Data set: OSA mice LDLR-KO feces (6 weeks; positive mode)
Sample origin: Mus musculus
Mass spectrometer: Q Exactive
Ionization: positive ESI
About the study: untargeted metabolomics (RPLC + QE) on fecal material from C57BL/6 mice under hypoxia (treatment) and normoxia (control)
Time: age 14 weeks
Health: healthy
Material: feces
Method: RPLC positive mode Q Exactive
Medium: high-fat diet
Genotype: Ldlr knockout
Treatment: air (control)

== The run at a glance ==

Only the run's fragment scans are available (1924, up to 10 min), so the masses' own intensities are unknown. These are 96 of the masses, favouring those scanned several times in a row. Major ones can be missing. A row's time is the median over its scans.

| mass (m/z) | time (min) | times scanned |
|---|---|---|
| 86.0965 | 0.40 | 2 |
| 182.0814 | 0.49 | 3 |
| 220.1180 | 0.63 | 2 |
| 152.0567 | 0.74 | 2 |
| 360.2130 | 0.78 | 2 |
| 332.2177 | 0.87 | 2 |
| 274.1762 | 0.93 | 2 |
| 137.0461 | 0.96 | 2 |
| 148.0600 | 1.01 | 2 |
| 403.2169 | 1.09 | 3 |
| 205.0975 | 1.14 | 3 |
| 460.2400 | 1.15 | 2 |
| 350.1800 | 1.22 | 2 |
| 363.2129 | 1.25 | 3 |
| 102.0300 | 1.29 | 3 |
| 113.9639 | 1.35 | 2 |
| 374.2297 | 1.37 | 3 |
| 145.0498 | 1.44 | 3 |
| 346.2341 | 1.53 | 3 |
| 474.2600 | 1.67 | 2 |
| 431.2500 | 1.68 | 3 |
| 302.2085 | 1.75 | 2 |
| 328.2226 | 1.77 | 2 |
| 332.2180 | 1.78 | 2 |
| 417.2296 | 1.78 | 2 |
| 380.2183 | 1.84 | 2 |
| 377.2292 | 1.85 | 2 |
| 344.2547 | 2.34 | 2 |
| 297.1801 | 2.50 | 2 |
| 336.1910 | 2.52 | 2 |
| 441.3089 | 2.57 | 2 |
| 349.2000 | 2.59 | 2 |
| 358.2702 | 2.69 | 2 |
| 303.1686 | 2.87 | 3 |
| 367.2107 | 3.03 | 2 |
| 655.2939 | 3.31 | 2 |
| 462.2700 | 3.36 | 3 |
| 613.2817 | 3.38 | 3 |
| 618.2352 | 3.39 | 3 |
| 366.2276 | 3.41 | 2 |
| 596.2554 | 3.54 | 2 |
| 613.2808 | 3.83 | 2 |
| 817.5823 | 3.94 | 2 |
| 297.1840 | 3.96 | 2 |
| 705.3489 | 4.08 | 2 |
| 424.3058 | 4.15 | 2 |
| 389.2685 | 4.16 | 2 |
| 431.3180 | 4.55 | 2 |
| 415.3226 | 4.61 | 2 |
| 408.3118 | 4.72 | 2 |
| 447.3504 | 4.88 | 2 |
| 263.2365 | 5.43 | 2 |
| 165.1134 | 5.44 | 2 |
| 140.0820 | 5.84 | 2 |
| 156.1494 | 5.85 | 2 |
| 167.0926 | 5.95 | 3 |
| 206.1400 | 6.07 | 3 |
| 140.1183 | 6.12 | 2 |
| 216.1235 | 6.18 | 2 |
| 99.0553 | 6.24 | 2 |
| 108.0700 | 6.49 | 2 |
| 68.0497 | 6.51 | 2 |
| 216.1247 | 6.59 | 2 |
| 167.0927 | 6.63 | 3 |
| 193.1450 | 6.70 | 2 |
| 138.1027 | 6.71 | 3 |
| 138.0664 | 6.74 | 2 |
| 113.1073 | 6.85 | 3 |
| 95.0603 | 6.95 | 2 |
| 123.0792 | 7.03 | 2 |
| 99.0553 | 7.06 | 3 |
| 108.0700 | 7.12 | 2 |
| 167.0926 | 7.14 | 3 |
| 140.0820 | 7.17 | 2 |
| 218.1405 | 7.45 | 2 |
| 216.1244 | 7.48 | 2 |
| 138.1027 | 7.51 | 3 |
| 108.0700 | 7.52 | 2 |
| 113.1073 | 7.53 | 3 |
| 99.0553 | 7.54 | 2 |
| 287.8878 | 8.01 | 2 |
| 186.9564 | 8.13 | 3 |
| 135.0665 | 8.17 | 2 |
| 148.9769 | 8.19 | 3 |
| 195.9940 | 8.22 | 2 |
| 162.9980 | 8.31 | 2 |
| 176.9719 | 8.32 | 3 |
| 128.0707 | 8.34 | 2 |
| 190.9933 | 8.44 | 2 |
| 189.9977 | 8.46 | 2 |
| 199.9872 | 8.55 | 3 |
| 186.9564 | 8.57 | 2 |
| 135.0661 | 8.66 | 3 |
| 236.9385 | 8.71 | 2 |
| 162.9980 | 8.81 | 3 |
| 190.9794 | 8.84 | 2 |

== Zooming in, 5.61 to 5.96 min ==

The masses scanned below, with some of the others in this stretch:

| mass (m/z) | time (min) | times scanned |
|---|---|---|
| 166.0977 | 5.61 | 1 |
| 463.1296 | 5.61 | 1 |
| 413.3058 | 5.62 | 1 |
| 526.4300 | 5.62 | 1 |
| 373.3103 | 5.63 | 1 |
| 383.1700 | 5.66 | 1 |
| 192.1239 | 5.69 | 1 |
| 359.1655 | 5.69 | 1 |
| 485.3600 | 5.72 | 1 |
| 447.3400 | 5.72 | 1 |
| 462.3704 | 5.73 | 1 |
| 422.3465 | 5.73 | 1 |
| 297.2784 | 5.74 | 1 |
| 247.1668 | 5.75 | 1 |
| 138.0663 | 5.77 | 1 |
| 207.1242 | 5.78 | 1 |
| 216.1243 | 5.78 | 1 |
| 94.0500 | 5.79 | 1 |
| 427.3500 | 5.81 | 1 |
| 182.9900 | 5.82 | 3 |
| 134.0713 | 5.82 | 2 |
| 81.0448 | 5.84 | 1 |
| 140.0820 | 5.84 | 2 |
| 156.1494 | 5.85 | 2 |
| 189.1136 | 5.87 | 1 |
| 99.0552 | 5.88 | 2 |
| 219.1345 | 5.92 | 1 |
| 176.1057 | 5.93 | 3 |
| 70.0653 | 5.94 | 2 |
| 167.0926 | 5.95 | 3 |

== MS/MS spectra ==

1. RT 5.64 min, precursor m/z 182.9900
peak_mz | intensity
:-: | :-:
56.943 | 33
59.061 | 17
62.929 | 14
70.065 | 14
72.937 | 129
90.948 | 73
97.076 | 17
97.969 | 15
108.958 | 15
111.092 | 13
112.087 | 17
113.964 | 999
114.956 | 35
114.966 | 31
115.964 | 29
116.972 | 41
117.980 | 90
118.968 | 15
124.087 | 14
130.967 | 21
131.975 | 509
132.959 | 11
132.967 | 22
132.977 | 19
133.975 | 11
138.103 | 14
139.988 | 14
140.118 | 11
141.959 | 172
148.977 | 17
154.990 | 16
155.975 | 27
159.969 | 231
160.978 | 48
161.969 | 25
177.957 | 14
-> Likely inorganic or metal-containing ion.

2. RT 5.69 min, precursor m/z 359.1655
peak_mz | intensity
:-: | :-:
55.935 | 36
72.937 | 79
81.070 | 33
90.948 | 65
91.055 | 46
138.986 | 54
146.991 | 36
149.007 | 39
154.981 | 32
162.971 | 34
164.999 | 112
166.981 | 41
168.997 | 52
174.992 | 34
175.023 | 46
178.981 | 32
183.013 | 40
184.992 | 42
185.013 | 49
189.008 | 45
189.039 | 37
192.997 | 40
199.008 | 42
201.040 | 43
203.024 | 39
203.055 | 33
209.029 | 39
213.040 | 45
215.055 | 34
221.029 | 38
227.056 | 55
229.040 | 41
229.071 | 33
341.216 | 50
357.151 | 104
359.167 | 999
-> Reads as iron adduct ion (FeC17H34NOCl+). This scan alone may not settle the call.

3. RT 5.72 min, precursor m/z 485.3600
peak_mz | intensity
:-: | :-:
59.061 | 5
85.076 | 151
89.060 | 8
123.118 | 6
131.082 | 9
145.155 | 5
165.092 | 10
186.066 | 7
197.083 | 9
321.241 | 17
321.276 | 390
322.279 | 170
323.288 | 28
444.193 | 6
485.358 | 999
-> Tentatively Cc1c(C)c2c(c(C)c1O)CCC(C)(CCCC(C)CCCC(C)(O)CCCC(C)(C)O)O2 or a related isomer (C29H50O4, [M+Na]+). Class: Prenol lipids. This ion alone may not settle the call.
Peak formulas, by exact mass:
- 321.276 C19H38NaO2+ (loss of C10H12O2)
- 485.358 precursor

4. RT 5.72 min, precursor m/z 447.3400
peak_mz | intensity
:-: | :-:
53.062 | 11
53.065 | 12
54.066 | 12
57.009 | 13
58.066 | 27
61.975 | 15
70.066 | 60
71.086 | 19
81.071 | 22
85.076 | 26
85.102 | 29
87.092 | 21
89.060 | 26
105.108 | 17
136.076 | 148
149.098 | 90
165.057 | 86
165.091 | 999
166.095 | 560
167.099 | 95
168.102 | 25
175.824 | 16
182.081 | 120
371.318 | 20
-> By mass alone: 70.066 C4H8N+. Formula candidates: C23H47N2O6+, score 0.14. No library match.

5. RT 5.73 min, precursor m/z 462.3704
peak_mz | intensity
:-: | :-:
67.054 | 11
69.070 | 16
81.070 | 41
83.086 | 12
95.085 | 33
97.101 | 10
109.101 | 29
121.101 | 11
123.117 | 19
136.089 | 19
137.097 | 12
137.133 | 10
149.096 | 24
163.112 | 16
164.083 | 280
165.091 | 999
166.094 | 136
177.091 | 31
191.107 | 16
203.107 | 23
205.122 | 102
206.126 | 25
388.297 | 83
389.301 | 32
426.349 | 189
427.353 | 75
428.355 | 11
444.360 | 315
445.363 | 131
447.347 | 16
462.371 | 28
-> Losses from the precursor: H2O to 444.360, 2 H2O to 426.349. Formula candidates: C25H53NO4P+, score 0.85; C27H48N3O3+, score 0.12. The first would be C25H52NO4P as [M+H]+. If C25H53NO4P+: assigned ions: 444.360 C25H51NO3P+, 388.297 C21H43NO3P+, 81.070 C6H9+. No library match.

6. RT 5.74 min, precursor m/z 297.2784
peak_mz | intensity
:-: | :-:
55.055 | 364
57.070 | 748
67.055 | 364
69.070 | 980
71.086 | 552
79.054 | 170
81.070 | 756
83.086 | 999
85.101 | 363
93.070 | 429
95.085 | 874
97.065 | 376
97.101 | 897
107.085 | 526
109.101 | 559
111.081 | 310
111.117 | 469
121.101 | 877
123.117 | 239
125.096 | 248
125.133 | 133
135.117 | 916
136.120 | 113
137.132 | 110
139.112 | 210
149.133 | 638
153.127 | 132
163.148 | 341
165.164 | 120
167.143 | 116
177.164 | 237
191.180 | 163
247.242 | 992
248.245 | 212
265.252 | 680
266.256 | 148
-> Tentatively the lipid FA 18:1 methyl ester (C19H36O2, [M+H]+).
Peak formulas, by exact mass:
- 55.055 C4H7+
- 57.070 C4H9+
- 67.055 C5H7+
- 69.070 C5H9+
- 71.086 C5H11+
- 79.054 C6H7+
- 81.070 C6H9+
- 83.086 C6H11+
- 85.101 C6H13+
- 93.070 C7H9+
- 95.085 C7H11+
- 97.065 C6H9O+
- 97.101 C7H13+
- 107.085 C8H11+
- 109.101 C8H13+ (loss of C11H24O2)
- 111.081 C7H11O+ (loss of C12H26O)
- 111.117 C8H15+ (loss of C11H22O2)
- 121.101 C9H13+
- 123.117 C9H15+ (loss of C10H22O2)
- 125.096 C8H13O+ (loss of C11H24O)
- 125.133 C9H17+ (loss of C10H20O2)
- 135.117 C10H15+
- 137.132 C10H17+ (loss of C9H20O2)
- 139.112 C9H15O+ (loss of C10H22O)
- 149.133 C11H17+
- 153.127 C10H17O+ (loss of C9H20O)
- 163.148 C12H19+
- 165.164 C12H21+ (loss of C7H16O2)
- 167.143 C11H19O+ (loss of C8H18O)
- 247.242 C18H31+
- 265.252 C18H33O+ (loss of CH4O)

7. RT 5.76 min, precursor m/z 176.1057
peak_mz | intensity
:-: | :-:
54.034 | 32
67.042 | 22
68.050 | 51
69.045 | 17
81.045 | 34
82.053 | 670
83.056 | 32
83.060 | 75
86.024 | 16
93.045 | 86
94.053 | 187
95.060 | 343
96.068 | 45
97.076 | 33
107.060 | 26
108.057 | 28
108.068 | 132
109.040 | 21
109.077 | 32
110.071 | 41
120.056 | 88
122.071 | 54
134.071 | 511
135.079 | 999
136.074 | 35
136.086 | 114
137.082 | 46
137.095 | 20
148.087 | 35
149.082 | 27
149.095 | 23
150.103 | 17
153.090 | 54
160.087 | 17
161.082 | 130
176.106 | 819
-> Best ion formula, uncertain: C11H14NO+. The call may need more than this one scan.

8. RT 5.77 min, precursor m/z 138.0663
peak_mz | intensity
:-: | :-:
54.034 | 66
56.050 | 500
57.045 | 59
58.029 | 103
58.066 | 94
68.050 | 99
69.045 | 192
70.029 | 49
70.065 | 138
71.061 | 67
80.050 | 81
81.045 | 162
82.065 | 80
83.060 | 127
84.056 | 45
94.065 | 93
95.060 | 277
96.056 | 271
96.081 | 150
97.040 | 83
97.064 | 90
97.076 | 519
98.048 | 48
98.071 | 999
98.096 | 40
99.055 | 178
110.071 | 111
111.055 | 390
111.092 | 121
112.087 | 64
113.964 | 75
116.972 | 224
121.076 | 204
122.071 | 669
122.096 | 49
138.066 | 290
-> Best ion formula, uncertain: C6H8N3O+.
Peak formulas, by exact mass:
- 54.034 C3H4N+ (loss of C3H4N2O)
- 56.050 C3H6N+ (loss of C3H2N2O)
- 57.045 C2H5N2+ (loss of C4H3NO)
- 58.029 C2H4NO+ (loss of C4H4N2)
- 68.050 C4H6N+ (loss of C2H2N2O)
- 69.045 C3H5N2+ (loss of C3H3NO)
- 70.029 C3H4NO+ (loss of C3H4N2)
- 70.065 C4H8N+ (loss of C2N2O)
- 71.061 C3H7N2+ (loss of C3HNO)
- 80.050 C5H6N+ (loss of CH2N2O)
- 81.045 C4H5N2+ (loss of C2H3NO)
- 82.065 C5H8N+ (loss of CN2O)
- 83.060 C4H7N2+ (loss of C2HNO)
- 84.056 C3H6N3+ (loss of C3H2O)
- 95.060 C5H7N2+ (loss of HNCO)
- 96.056 C4H6N3+ (loss of C2H2O)
- 97.040 C4H5N2O+ (loss of C2H3N)
- 99.055 C4H7N2O+ (loss of C2HN)
- 110.071 C5H8N3+ (loss of CO)
- 111.055 C5H7N2O+ (loss of HCN)
- 138.066 precursor

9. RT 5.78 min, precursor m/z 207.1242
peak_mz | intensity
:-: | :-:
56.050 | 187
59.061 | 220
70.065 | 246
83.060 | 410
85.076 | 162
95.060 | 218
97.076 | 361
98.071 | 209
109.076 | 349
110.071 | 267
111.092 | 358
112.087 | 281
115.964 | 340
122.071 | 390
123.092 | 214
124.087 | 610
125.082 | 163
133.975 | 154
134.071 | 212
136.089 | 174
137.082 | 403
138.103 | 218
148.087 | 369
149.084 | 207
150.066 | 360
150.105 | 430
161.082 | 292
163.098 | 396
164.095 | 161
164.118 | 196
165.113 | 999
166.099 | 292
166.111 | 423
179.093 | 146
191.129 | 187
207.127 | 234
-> Best ion formula, uncertain: C10H15N4O+. This ion alone may not settle the call.
Peak formulas, by exact mass:
- 56.050 C3H6N+ (loss of C7H9N3O)
- 59.061 C2H7N2+ (loss of C8H8N2O)
- 70.065 C4H8N+ (loss of C6H7N3O)
- 83.060 C4H7N2+ (loss of C6H8N2O)
- 85.076 C4H9N2+ (loss of C6H6N2O)
- 95.060 C5H7N2+ (loss of C5H8N2O)
- 97.076 C5H9N2+ (loss of C5H6N2O)
- 98.071 C4H8N3+ (loss of C6H7NO)
- 109.076 C6H9N2+ (loss of C4H6N2O)
- 110.071 C5H8N3+ (loss of C5H7NO)
- 111.092 C6H11N2+ (loss of C4H4N2O)
- 112.087 C5H10N3+ (loss of C5H5NO)
- 122.071 C6H8N3+ (loss of C4H7NO)
- 123.092 C7H11N2+ (loss of C3H4N2O)
- 124.087 C6H10N3+ (loss of C4H5NO)
- 125.082 C5H9N4+ (loss of C5H6O)
- 134.071 C7H8N3+ (loss of C3H7NO)
- 137.082 C6H9N4+ (loss of C4H6O)
- 138.103 C7H12N3+ (loss of C3H3NO)
- 148.087 C8H10N3+ (loss of C2H5NO)
- 149.084 C9H11NO+•
- 150.066 C7H8N3O+ (loss of C3H7N)
- 161.082 C8H9N4+ (loss of C2H6O)
- 163.098 C8H11N4+ (loss of C2H4O)
- 164.095 C9H12N2O+•
- 164.118 C9H14N3+ (loss of HNCO)
- 165.113 C8H13N4+ (loss of C2H2O)
- 166.111 C9H14N2O+•
- 179.093 C8H11N4O+ (loss of C2H4)

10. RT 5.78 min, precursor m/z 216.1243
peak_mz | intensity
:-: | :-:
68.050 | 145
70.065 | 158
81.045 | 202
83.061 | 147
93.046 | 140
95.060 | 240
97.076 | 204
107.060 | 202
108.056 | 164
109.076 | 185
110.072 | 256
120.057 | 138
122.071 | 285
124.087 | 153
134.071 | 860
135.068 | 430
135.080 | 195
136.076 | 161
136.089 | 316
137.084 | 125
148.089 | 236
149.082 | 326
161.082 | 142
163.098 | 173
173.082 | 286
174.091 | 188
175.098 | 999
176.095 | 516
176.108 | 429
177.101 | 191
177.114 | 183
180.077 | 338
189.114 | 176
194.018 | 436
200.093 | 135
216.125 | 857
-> The ion is C11H14N5+. This scan alone may not settle the call.
Peak formulas, by exact mass:
- 68.050 C4H6N+ (loss of C7H8N4)
- 70.065 C4H8N+ (loss of C7H6N4)
- 81.045 C4H5N2+ (loss of C7H9N3)
- 83.061 C4H7N2+ (loss of C7H7N3)
- 93.046 C5H5N2+ (loss of C6H9N3)
- 95.060 C5H7N2+ (loss of C6H7N3)
- 97.076 C5H9N2+ (loss of C6H5N3)
- 107.060 C6H7N2+ (loss of C5H7N3)
- 108.056 C5H6N3+ (loss of C6H8N2)
- 109.076 C6H9N2+ (loss of C5H5N3)
- 110.072 C5H8N3+ (loss of C6H6N2)
- 122.071 C6H8N3+ (loss of C5H6N2)
- 124.087 C6H10N3+ (loss of C5H4N2)
- 134.071 C7H8N3+ (loss of C4H6N2)
- 149.082 C7H9N4+ (loss of C4H5N)
- 161.082 C8H9N4+ (loss of C3H5N)
- 163.098 C8H11N4+ (loss of C3H3N)
- 173.082 C9H9N4+ (loss of C2H5N)
- 175.098 C9H11N4+ (loss of C2H3N)
- 189.114 C10H13N4+ (loss of HCN)
- 200.093 C10H10N5+ (loss of CH4)
- 216.125 precursor

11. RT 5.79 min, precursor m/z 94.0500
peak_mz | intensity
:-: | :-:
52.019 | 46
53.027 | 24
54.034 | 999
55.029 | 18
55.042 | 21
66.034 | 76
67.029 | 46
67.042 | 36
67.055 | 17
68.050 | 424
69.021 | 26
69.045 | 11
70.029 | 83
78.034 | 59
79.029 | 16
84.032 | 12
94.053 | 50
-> No confident formula. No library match.

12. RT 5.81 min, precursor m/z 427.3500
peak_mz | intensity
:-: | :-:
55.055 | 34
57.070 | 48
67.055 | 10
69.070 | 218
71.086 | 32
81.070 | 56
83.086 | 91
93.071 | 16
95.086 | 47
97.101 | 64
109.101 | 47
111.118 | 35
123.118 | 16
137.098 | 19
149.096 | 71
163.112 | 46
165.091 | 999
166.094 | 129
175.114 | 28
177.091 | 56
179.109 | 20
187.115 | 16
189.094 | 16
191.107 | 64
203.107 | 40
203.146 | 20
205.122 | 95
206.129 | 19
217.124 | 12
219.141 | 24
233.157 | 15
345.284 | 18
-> By mass alone: 97.101 C7H13+, 83.086 C6H11+, 81.070 C6H9+, 69.070 C5H9+. No confident formula. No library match.

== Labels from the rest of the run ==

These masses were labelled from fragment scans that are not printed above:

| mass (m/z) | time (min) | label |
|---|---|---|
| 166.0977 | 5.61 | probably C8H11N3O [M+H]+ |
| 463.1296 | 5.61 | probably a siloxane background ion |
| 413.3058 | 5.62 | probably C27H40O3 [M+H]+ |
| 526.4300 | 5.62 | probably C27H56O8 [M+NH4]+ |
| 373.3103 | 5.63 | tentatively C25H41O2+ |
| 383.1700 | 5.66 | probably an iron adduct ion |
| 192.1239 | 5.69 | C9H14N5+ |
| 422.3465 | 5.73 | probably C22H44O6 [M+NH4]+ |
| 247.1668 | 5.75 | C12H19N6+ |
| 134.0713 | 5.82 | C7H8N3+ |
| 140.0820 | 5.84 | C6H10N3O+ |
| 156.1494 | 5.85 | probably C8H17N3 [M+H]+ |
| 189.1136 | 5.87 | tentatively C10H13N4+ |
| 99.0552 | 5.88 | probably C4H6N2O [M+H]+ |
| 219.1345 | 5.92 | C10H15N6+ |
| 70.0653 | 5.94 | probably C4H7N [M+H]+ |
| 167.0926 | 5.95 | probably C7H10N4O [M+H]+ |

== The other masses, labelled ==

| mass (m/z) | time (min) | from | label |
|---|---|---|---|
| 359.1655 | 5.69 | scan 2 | probably an iron adduct ion |
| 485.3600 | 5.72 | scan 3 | tentatively Cc1c(C)c2c(c(C)c1O)CCC(C)(CCCC(C)CCCC(C)(O)CCCC(C)(C)O)O2 or an isomer, C29H50O4 [M+Na]+ |
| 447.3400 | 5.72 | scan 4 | unknown |
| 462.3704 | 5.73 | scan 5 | unknown |
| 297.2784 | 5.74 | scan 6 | tentatively FA 18:1 methyl ester, C19H36O2 [M+H]+ |
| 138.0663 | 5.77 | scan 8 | tentatively C6H8N3O+ |
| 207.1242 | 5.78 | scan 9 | tentatively C10H15N4O+ |
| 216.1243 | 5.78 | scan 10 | probably C11H14N5+ |
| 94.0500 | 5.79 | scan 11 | unknown |
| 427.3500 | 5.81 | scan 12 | unknown |
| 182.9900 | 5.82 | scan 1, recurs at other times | probably an inorganic or metal-containing ion (perhaps background, or a peak's tail) |
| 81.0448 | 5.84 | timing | probably [M+H-H2O]+ of the molecule that gives 99.0552 (C4H6N2O) |
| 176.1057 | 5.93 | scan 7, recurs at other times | tentatively C11H14NO+ (perhaps background, or a peak's tail) |

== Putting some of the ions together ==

- At 5.88 min, 2 masses probably come from one molecule, C4H6N2O: 99.0552 [M+H]+ and 81.0448 [M+H-H2O]+.